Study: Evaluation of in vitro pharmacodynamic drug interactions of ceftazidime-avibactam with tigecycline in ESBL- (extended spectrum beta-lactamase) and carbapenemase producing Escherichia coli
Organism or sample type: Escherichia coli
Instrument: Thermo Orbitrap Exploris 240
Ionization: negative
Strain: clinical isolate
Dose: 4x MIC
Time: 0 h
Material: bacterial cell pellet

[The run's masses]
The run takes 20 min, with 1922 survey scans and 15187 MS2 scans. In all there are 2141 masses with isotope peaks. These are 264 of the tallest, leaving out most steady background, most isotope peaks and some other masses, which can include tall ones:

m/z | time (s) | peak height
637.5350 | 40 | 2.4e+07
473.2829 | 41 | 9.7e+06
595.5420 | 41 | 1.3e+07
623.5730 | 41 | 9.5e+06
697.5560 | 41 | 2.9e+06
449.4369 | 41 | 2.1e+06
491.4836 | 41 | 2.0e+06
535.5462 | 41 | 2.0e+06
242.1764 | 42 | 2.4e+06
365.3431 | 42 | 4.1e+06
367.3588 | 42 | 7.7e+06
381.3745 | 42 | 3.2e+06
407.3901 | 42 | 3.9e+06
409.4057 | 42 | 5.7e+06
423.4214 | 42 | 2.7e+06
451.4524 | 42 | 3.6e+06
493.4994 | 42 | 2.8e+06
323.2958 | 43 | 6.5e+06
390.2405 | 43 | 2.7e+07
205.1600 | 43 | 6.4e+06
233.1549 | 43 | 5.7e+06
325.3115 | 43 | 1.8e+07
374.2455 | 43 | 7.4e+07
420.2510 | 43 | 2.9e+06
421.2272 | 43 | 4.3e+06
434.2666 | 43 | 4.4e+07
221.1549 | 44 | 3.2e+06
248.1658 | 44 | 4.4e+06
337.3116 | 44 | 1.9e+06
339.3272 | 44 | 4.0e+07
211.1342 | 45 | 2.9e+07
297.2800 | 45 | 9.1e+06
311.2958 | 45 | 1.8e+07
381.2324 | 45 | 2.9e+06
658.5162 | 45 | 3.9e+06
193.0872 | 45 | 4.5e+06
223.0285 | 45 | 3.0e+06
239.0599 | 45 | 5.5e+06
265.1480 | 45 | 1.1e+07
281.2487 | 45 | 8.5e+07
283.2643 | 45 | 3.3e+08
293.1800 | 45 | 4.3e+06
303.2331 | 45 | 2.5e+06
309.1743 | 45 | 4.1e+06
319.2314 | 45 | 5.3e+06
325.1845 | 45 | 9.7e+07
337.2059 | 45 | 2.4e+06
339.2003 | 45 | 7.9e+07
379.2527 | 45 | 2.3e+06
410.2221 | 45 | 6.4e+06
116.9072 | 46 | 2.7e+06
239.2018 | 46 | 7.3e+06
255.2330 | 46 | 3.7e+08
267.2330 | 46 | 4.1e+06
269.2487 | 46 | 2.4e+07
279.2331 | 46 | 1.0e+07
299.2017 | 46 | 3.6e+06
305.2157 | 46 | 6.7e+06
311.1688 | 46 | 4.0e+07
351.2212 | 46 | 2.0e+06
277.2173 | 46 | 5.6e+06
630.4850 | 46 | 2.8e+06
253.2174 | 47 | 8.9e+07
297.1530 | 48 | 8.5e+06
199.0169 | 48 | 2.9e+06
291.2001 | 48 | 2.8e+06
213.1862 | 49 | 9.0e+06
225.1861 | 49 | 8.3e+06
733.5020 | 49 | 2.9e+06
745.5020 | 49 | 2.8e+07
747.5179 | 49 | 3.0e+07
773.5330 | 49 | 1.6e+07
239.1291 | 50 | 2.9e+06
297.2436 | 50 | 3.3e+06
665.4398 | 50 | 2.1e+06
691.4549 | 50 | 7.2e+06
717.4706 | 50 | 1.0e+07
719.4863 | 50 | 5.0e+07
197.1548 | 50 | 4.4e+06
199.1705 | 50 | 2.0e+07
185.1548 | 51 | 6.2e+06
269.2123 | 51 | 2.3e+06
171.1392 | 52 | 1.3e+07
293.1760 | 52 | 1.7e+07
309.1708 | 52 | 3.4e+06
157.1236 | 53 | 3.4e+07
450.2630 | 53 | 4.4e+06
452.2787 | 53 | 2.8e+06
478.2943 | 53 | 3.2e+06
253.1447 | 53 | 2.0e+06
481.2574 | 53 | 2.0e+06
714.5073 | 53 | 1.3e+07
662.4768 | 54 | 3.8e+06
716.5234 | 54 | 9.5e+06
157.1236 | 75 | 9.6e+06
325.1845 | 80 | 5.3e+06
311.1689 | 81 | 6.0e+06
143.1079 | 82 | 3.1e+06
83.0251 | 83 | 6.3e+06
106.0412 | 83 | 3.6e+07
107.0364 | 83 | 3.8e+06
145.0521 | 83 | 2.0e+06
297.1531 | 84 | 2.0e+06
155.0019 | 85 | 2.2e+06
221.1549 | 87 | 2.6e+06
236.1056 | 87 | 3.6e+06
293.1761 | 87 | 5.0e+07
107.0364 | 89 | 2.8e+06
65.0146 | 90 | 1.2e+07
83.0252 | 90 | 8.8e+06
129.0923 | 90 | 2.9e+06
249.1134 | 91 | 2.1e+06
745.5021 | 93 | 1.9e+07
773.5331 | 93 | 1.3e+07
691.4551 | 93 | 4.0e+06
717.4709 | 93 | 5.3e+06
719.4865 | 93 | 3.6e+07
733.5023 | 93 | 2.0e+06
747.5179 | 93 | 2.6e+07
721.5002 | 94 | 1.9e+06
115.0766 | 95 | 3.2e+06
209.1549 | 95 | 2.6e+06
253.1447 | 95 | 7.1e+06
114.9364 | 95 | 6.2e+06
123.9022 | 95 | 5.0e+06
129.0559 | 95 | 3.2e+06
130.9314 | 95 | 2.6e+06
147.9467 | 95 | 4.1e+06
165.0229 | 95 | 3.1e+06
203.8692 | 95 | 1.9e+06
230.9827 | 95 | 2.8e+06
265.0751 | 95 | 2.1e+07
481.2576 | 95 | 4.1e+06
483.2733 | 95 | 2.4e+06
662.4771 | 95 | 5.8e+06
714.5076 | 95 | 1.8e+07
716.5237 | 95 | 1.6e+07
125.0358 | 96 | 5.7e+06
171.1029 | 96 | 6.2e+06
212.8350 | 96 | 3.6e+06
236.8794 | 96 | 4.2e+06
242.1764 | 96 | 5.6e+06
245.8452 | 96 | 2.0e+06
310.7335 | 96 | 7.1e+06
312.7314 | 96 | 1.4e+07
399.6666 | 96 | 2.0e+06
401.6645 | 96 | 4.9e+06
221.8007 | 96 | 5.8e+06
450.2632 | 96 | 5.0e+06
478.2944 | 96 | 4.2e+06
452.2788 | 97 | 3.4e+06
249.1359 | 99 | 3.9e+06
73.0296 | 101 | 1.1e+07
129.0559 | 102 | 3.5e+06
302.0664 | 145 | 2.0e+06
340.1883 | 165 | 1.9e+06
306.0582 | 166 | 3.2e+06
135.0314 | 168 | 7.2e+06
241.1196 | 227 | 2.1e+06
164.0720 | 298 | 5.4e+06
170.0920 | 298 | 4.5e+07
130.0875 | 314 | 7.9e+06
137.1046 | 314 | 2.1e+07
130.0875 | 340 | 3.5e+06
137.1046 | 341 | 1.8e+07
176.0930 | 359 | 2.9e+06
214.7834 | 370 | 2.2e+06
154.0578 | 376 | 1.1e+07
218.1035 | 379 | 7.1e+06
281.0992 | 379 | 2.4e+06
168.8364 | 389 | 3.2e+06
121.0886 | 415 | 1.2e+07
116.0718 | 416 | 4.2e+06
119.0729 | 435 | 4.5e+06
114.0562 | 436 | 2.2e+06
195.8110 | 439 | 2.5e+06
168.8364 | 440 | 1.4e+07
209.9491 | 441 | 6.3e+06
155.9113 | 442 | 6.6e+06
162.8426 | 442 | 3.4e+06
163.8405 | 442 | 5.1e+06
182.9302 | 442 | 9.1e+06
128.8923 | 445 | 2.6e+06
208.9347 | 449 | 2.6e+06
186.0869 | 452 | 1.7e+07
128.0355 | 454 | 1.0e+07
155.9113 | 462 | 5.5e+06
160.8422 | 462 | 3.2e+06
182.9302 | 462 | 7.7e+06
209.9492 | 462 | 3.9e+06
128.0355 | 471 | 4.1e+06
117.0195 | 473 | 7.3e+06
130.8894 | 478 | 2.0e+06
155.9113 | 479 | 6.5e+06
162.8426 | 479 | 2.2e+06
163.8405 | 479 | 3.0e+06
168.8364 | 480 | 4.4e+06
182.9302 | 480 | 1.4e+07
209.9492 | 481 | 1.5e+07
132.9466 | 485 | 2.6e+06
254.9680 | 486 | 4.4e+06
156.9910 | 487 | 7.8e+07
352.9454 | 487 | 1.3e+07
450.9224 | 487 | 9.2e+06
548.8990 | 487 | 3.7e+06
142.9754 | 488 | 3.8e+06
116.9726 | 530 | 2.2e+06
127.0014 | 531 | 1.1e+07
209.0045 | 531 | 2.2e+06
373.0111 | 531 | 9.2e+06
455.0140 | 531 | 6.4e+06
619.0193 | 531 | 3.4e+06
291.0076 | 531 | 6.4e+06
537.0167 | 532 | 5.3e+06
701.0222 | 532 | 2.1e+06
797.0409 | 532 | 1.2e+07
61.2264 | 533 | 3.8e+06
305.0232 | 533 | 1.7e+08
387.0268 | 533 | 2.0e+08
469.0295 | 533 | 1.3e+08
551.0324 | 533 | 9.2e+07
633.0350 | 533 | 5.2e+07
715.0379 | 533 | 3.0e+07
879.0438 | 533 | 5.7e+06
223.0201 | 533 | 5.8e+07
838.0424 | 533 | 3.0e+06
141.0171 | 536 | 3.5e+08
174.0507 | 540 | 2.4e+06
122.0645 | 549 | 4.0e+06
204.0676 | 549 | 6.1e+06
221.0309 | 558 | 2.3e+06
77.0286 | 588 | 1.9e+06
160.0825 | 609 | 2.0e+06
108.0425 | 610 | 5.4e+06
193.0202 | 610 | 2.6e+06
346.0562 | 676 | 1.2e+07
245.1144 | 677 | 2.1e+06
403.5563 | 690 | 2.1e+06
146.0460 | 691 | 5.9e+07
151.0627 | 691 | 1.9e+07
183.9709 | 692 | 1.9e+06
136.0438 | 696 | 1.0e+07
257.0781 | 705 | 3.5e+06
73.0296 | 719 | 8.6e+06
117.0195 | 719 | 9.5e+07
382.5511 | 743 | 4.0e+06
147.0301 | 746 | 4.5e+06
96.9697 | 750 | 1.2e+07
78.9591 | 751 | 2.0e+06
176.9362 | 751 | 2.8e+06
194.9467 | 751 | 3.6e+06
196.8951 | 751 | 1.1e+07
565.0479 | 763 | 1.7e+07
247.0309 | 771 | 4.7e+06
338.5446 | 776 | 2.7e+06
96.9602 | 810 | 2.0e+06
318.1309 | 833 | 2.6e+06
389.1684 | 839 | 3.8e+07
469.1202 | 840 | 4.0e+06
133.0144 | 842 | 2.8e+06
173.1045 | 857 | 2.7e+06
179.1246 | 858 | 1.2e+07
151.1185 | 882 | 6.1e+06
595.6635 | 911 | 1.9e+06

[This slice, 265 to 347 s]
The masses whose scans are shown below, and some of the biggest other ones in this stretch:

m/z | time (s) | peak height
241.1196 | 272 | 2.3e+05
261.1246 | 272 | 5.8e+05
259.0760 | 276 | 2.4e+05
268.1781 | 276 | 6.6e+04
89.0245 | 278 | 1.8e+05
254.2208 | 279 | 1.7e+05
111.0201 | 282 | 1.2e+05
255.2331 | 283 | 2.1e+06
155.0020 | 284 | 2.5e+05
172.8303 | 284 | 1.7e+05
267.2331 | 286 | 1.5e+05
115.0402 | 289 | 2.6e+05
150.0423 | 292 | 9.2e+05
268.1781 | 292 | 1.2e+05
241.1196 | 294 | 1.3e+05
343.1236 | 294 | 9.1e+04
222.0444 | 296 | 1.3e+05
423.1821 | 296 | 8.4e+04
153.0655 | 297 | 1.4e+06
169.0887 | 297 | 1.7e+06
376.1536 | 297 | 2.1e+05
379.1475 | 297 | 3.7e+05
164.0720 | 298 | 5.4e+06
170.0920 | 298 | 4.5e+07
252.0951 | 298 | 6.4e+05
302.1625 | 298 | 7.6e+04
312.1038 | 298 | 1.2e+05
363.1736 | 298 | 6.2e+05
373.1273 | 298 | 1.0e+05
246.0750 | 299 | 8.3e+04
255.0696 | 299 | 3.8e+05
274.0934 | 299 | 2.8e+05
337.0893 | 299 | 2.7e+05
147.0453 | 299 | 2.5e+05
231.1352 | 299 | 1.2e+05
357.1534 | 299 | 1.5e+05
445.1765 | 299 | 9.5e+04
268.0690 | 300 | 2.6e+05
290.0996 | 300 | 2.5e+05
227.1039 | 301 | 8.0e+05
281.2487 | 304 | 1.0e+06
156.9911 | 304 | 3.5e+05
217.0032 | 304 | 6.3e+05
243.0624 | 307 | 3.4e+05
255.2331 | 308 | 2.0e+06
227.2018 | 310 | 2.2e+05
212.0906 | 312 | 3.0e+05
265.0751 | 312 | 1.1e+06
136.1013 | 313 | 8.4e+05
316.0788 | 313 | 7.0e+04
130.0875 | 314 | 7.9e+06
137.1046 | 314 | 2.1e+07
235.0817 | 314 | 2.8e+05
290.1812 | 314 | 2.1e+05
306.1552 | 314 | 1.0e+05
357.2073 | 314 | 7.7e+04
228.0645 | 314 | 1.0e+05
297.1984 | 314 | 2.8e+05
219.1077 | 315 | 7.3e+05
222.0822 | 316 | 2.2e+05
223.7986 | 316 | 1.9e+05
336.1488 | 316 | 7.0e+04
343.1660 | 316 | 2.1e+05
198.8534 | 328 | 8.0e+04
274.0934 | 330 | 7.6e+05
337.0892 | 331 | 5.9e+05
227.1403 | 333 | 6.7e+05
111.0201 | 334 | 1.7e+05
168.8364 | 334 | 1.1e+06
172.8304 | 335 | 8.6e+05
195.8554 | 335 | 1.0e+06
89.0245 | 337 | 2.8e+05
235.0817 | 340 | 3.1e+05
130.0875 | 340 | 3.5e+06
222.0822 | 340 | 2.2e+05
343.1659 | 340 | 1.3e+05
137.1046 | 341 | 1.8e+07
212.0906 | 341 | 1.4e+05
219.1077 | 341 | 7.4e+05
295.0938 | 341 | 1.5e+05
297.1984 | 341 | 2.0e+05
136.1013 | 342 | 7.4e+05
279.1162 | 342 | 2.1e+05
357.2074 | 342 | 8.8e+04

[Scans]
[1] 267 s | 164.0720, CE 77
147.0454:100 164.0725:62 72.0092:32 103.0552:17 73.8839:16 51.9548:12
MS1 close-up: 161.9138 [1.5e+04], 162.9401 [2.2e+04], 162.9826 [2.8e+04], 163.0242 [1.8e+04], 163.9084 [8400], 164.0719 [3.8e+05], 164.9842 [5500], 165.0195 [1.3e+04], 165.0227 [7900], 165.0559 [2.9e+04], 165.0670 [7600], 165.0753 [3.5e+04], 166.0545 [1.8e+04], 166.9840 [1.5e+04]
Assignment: Ion C9H10NO2-, likely [M-H]- of C9H11NO2; structure open. Confidence 0.94.
Possible structures for C9H11NO2 [M-H]- (probability): 0.12 Phenylalanine, NC(Cc1ccccc1)C(=O)O | 0.88 other
Assigned peaks: 164.0725 = C9H10NO2- precursor | 147.0454 = C9H7O2- (loss of NH3) | 103.0552 = C8H7- (loss of CH3NO2) | 72.0092 = C2H2NO2- (loss of C7H8)

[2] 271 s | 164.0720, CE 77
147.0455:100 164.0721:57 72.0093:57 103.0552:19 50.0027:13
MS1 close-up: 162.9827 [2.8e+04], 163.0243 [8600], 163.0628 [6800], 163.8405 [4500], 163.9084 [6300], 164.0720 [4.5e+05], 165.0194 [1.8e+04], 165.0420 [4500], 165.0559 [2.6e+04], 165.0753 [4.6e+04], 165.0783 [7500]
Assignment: Best structure, with high confidence: Phenylalanine, NC(Cc1ccccc1)C(=O)O (C9H11NO2, [M-H]-). Confidence 0.96. Likely class: Carboxylic acids and derivatives.
Possible structures for C9H11NO2 [M-H]- (probability): 0.96 Phenylalanine, NC(Cc1ccccc1)C(=O)O | 0.04 other
Assigned peaks: 164.0721 = C9H10NO2- precursor | 147.0455 = C9H7O2- (loss of NH3) | 103.0552 = C8H7- (loss of CH3NO2) | 72.0093 = C2H2NO2- (loss of C7H8)

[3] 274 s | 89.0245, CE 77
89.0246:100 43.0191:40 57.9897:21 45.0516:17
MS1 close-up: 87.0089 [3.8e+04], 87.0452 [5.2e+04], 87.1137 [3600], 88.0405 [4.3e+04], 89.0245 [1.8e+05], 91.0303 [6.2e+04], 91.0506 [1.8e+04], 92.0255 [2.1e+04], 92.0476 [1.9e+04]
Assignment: The ion is C3H5O3-. Confidence 1.00.
Assigned peaks: 89.0246 = C3H5O3- precursor | 43.0191 = C2H3O- (loss of CH2O2)

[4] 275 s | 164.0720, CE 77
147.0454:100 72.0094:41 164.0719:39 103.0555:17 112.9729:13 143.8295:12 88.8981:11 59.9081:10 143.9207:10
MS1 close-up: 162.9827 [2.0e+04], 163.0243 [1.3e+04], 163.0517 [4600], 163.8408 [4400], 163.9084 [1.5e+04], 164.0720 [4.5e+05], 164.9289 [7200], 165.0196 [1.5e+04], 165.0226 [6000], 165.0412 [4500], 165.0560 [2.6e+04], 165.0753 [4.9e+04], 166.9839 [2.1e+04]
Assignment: Best structure, with high confidence: Phenylalanine, NC(Cc1ccccc1)C(=O)O (C9H11NO2, [M-H]-). Confidence 0.93. Likely class: Carboxylic acids and derivatives.
Possible structures for C9H11NO2 [M-H]- (probability): 0.93 Phenylalanine, NC(Cc1ccccc1)C(=O)O | 0.07 other
Assigned peaks: 164.0719 = C9H10NO2- precursor | 147.0454 = C9H7O2- (loss of NH3) | 103.0555 = C8H7- (loss of CH3NO2) | 72.0094 = C2H2NO2- (loss of C7H8)

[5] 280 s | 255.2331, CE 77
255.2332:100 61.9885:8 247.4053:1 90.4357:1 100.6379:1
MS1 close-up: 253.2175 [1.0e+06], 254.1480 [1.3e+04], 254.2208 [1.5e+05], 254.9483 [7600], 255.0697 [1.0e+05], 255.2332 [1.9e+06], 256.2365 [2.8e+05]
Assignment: The ion is C16H31O2-. This scan alone may not settle the call.

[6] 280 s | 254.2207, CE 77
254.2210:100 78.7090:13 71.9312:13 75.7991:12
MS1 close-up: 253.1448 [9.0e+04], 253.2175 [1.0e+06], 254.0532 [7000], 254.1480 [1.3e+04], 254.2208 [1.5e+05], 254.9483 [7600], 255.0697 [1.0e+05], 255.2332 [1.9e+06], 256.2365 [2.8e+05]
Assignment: The ion is C16H29O2-. The selected precursor is its M+1 isotope peak.

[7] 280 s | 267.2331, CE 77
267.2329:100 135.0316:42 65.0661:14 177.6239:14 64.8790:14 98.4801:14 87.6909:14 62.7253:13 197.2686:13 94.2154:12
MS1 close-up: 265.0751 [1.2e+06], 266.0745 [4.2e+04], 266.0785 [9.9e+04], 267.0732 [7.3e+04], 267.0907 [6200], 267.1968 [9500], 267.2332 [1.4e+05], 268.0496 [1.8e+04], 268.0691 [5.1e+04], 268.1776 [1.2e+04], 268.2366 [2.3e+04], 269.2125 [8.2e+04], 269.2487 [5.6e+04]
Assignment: Best ion formula, uncertain: C17H31O2-. This scan alone may not settle the call. Some main peaks are unassigned, so the spectrum may be mixed.

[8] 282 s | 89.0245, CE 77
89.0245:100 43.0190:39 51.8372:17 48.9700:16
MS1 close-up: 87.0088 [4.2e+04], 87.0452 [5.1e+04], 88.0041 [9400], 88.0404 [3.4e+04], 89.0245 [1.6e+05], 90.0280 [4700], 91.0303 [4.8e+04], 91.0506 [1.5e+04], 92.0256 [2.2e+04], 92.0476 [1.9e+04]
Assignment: The ion is C3H5O3-. This scan alone may not settle the call. Confidence 0.98.
Assigned peaks: 89.0245 = C3H5O3- precursor | 43.0190 = C2H3O- (loss of CH2O2)

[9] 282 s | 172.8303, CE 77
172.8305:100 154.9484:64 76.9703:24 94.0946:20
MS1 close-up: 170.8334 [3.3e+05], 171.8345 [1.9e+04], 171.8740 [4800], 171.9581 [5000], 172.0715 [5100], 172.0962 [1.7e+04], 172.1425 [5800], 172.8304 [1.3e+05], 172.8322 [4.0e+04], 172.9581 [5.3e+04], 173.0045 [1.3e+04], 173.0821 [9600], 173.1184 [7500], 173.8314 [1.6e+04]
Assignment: Reads as inorganic or metal-containing ion. This scan alone may not settle the call. Confidence 0.78.

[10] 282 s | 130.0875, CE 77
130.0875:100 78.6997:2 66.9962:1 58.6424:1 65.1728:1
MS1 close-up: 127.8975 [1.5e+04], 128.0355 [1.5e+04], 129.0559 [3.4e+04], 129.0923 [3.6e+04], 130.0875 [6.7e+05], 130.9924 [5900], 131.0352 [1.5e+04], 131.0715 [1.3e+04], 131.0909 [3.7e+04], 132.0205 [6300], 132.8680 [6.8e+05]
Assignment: The ion is C6H12NO2-. This scan alone may not settle the call.

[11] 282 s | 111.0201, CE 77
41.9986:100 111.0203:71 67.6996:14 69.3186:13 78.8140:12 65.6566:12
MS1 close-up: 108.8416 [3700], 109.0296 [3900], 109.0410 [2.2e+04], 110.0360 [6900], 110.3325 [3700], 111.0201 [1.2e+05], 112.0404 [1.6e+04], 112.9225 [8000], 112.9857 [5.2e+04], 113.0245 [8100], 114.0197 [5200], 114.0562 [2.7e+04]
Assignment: The ion is C4H3N2O2-. This scan alone may not settle the call. Confidence 0.97.
Assigned peaks: 111.0203 = C4H3N2O2- precursor | 41.9986 = CNO- (loss of C3H3NO)

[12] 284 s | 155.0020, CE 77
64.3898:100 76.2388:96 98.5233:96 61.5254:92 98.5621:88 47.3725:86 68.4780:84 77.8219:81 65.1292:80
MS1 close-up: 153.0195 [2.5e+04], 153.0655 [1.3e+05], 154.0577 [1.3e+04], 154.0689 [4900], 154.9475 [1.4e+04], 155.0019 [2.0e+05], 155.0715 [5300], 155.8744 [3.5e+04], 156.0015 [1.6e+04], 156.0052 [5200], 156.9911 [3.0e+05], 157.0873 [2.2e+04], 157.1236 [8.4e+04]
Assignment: Best ion formula, uncertain: C3H7O5S-. This scan alone may not settle the call. Some main peaks are unassigned, so the spectrum may be mixed.

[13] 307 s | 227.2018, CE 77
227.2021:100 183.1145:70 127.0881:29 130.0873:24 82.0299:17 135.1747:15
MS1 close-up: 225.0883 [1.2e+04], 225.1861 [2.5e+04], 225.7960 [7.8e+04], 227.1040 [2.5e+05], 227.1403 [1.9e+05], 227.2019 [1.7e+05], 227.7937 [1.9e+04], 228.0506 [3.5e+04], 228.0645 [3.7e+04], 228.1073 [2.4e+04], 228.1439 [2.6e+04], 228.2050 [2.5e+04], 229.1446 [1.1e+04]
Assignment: The ion is C14H27O2-. The spectrum may be mixed.

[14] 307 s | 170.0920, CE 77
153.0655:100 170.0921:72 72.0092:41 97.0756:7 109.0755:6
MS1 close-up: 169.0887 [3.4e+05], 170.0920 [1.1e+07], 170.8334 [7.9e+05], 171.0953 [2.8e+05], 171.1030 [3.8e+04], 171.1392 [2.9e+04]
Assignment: Losses from the precursor: NH3 to 153.0655. No confident formula. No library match.

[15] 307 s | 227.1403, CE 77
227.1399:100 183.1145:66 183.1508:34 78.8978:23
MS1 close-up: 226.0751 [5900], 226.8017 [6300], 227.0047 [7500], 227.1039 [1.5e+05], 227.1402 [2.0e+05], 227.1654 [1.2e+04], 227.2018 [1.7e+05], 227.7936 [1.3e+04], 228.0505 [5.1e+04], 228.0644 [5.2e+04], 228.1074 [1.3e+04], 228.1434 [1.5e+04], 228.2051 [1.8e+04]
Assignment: Best ion formula, uncertain: C11H19N2O3-. Confidence 0.89. The spectrum may be mixed.
Assigned peaks: 227.1399 = C11H19N2O3- precursor | 183.1508 = C10H19N2O- (loss of CO2) | 183.1145 = C9H15N2O2- (loss of C2H4O)

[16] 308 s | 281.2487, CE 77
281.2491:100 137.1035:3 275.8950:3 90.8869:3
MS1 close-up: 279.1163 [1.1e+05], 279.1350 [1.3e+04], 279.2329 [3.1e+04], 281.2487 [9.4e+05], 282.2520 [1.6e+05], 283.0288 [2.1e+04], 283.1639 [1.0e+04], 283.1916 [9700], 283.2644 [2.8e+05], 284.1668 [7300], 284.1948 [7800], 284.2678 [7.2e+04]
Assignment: Best ion formula, uncertain: C18H33O2-.

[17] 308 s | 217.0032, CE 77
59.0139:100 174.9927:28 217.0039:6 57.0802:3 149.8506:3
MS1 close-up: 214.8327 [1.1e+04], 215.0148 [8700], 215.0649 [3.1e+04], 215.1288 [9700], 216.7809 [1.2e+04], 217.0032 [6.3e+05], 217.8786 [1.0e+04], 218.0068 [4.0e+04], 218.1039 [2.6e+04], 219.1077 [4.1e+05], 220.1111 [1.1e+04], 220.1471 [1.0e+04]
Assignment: Losses from the precursor: C2H2O to 174.9927. Ranked ion formulas (unconfirmed): C4H11O6P2- 0.09. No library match.

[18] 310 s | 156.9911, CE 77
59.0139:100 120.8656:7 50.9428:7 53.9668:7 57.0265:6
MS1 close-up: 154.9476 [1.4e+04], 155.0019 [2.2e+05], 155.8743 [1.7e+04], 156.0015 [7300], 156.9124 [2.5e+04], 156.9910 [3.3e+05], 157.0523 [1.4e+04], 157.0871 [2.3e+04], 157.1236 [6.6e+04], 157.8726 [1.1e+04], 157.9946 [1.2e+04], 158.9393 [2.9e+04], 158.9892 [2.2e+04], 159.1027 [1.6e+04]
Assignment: Losses from the precursor: H3PO4 to 59.0139. No confident formula. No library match.

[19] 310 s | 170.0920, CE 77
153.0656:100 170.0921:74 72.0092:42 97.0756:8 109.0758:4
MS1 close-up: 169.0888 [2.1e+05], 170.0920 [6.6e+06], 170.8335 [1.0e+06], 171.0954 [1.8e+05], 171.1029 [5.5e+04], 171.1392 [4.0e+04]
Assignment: Losses from the precursor: NH3 to 153.0656. No confident formula. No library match.

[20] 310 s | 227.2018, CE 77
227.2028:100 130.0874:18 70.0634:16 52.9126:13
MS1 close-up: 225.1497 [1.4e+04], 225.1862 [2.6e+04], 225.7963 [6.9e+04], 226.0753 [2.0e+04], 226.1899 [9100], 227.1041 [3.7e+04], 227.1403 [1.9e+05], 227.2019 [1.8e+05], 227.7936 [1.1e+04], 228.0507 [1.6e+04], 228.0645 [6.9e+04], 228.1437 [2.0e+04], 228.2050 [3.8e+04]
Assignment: Best ion formula, uncertain: C14H27O2-. The spectrum may be mixed.

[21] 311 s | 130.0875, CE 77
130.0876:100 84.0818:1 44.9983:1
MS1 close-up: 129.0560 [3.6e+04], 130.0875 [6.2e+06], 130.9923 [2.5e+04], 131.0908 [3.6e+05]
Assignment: The ion is C6H12NO2-. This scan alone may not settle the call. Confidence 0.98.
Assigned peaks: 130.0876 = C6H12NO2- precursor | 84.0818 = C5H10N- (loss of CH2O2) | 44.9983 = CHO2- (loss of C5H11N)

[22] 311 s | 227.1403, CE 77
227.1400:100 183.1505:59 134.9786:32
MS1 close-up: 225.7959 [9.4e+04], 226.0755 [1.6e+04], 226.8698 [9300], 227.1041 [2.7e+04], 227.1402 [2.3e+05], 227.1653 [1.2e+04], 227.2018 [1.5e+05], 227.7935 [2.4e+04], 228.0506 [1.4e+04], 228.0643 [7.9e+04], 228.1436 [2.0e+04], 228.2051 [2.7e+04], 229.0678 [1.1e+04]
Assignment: The ion is C11H19N2O3-. This scan alone may not settle the call. Confidence 0.96.
Assigned peaks: 227.1400 = C11H19N2O3- precursor | 183.1505 = C10H19N2O- (loss of CO2)

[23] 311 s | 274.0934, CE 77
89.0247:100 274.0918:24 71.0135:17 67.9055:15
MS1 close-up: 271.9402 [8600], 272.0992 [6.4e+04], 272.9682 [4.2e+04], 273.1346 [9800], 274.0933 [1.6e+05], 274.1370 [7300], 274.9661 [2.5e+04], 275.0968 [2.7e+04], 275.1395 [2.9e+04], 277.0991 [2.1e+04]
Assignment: Ion C11H16NO7-, likely [M-H]- of C11H17NO7; structure open. Confidence 0.88.
Possible structures for C11H17NO7 [M-H]- (probability): 0.40 CC(O)=NC1C2OCC(O2)C(O)C1OC(C)C(=O)O | 0.07 CC1(C)OC2OC(C3NC(=O)C(O)C3O)C(O)C2O1 | 0.06 CC(=O)NC1C2COC(O2)C(O)C1OC(C)C(=O)O | 0.47 other
Assigned peaks: 274.0918 = C11H16NO7- precursor | 89.0247 = C3H5O3- | 71.0135 = C3H3O2-

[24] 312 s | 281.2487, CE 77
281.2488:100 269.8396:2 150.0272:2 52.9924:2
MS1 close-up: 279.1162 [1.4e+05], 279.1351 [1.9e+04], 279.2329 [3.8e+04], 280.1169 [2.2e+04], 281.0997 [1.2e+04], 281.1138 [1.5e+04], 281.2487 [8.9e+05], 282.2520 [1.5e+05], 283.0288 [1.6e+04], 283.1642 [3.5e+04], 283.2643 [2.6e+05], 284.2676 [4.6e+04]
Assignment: Best ion formula, uncertain: C18H33O2-.

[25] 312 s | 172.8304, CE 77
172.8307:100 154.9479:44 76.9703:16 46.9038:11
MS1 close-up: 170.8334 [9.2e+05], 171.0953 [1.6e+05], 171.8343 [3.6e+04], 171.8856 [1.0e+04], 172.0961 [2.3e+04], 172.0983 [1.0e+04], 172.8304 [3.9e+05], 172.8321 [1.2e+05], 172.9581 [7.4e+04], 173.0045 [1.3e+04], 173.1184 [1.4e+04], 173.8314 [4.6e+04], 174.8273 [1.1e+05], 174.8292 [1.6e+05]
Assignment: Reads as inorganic or metal-containing ion. This scan alone may not settle the call. Confidence 0.78.

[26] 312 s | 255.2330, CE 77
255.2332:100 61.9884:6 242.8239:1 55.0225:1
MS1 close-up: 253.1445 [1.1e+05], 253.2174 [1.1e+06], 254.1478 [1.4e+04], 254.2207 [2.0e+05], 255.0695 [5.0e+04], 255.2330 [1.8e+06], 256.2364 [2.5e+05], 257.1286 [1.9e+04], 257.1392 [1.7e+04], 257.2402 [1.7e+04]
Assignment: Best ion formula, uncertain: C16H31O2-.

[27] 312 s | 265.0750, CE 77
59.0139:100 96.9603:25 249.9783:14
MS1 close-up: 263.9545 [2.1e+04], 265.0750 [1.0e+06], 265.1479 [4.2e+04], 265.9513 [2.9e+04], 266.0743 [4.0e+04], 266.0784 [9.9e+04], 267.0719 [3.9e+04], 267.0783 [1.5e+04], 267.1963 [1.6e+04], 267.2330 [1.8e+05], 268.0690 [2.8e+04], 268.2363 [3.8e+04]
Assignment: Ion C10H17O6S-, likely [M-H]- of C10H18O6S; structure open. This scan alone may not settle the call. Confidence 0.74.
Assigned peaks: 96.9603 = HO4S- | 59.0139 = C2H3O2-

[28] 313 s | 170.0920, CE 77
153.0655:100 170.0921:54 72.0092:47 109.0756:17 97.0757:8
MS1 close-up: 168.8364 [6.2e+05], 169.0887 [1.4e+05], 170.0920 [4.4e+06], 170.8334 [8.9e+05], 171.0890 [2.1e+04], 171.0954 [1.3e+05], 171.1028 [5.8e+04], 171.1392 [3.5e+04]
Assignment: Losses from the precursor: NH3 to 153.0655. No confident formula. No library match.

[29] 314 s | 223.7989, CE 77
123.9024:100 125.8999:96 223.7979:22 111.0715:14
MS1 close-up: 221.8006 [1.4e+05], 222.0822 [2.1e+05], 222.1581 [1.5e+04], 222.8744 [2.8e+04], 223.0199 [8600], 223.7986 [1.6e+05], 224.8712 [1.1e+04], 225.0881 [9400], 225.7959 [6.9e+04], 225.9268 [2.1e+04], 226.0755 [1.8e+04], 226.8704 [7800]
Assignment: Reads as inorganic or metal-containing ion. This scan alone may not settle the call. Confidence 0.78.

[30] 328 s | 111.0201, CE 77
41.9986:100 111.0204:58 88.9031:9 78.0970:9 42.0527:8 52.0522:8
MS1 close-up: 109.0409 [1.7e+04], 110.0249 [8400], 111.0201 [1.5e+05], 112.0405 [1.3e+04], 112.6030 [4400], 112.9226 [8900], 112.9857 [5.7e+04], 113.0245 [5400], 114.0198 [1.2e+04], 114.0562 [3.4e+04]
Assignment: The ion is C4H3N2O2-. Confidence 1.00.
Assigned peaks: 111.0204 = C4H3N2O2- precursor | 41.9986 = CNO- (loss of C3H3NO)

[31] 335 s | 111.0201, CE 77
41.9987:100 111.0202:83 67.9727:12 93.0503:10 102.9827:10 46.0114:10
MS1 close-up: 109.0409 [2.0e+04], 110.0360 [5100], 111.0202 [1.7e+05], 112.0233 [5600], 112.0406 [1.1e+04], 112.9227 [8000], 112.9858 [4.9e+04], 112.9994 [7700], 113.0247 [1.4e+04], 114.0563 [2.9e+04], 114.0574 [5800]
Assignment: The ion is C4H3N2O2-. Confidence 1.00.
Assigned peaks: 111.0202 = C4H3N2O2- precursor | 41.9987 = CNO- (loss of C3H3NO)

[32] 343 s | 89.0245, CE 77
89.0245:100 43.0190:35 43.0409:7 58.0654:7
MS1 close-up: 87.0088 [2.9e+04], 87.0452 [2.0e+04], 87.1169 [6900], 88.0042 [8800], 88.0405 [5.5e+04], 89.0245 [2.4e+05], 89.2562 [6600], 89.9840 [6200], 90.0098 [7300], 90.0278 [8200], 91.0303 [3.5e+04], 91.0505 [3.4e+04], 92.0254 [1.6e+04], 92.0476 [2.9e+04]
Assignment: The ion is C3H5O3-. Confidence 1.00.
Assigned peaks: 89.0245 = C3H5O3- precursor | 43.0190 = C2H3O- (loss of CH2O2)

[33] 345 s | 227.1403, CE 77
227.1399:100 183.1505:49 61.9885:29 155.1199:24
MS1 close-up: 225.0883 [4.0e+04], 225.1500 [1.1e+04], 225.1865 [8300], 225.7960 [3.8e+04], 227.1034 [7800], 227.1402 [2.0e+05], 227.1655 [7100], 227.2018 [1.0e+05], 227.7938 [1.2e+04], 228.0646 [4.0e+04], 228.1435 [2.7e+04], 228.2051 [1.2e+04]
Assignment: The ion is C11H19N2O3-. Confidence 0.99.
Assigned peaks: 227.1399 = C11H19N2O3- precursor | 183.1505 = C10H19N2O- (loss of CO2) | 155.1199 = C8H15N2O- (loss of C3H4O2)

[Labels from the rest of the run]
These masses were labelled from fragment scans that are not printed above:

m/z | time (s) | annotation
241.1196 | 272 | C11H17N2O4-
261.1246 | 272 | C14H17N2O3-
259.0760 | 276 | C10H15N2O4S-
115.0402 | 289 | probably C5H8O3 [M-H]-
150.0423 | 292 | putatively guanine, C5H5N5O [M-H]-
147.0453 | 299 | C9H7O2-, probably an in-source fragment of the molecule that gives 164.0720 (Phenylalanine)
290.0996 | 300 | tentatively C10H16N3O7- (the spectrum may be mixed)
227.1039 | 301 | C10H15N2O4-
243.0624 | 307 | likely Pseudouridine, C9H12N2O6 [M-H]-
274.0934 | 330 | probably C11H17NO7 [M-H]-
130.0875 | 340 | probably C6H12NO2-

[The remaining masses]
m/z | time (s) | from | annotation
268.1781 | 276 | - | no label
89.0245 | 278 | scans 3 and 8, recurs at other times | C3H5O3- (perhaps background, or a peak's tail)
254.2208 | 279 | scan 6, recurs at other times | perhaps an isotope peak of C16H29O2- (perhaps background, or a peak's tail)
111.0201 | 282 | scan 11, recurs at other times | probably C4H3N2O2- (perhaps background, or a peak's tail)
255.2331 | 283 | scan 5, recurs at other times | probably C16H31O2- (perhaps background, or a peak's tail)
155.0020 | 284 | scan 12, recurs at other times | tentatively C3H7O5S- (the spectrum may be mixed) (perhaps background, or a peak's tail)
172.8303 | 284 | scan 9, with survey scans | probably an isotope peak of 170.8335
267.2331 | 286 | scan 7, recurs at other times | tentatively C17H31O2- (the spectrum may be mixed) (perhaps background, or a peak's tail)
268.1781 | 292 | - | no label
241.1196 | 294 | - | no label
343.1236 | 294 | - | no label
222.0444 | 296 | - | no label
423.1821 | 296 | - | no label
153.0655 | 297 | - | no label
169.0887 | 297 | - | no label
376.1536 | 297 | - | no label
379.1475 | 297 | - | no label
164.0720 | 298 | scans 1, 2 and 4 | Phenylalanine, C9H11NO2 [M-H]-
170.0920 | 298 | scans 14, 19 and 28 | no label
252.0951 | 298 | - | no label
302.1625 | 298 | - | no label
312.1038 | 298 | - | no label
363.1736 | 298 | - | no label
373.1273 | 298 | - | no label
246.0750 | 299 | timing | probably [M-H+CH3COONa]- of the molecule that gives 164.0720 (Phenylalanine)
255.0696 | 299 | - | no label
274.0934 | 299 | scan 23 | probably C11H17NO7 [M-H]-
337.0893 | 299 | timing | probably [M+NO3]- of the molecule that gives 274.0934 (C11H17NO7)
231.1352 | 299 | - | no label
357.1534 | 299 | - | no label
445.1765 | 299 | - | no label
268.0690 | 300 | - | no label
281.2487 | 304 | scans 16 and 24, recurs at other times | tentatively C18H33O2- (perhaps background, or a peak's tail)
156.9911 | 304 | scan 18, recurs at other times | no label (perhaps background, or a peak's tail)
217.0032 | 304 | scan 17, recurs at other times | no label (perhaps background, or a peak's tail)
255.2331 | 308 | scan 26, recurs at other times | tentatively C16H31O2- (perhaps background, or a peak's tail)
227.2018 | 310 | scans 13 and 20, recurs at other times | probably C14H27O2- (the spectrum may be mixed) (perhaps background, or a peak's tail)
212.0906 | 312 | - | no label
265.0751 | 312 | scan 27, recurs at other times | probably C10H18O6S [M-H]- (perhaps background, or a peak's tail)
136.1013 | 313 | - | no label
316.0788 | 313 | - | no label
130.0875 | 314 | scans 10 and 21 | probably C6H12NO2-
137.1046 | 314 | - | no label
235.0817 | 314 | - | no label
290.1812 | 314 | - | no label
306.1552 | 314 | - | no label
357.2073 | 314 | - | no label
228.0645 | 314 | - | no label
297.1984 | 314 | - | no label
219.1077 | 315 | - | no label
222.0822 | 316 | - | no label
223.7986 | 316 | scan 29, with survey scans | probably an isotope peak of 221.8007
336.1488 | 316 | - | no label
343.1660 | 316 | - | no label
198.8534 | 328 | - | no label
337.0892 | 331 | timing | probably [M+NO3]- of the molecule that gives 274.0934 (C11H17NO7)
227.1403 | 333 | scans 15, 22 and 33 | tentatively C11H19N2O3- (the spectrum may be mixed)
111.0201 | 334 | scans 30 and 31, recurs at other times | C4H3N2O2- (perhaps background, or a peak's tail)
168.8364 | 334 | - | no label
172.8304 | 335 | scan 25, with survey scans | probably an isotope peak of 170.8334
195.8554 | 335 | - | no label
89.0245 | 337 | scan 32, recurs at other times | C3H5O3- (perhaps background, or a peak's tail)
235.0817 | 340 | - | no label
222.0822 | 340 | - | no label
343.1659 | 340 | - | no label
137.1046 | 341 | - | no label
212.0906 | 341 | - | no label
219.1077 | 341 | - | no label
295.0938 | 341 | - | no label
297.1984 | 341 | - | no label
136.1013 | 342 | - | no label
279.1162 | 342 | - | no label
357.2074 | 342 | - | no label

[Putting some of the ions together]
- At 298 s, 3 masses probably come from one molecule, Phenylalanine (C9H11NO2): 164.0720 [M-H]-, 246.0750 [M-H+CH3COONa]- and 147.0453 fragment.
- At 299 s, 2 masses probably come from one molecule, C11H17NO7: 274.0934 [M-H]- and 337.0893 [M+NO3]-.
- At 330 s, 2 masses probably come from one molecule, C11H17NO7: 274.0934 [M-H]- and 337.0892 [M+NO3]-.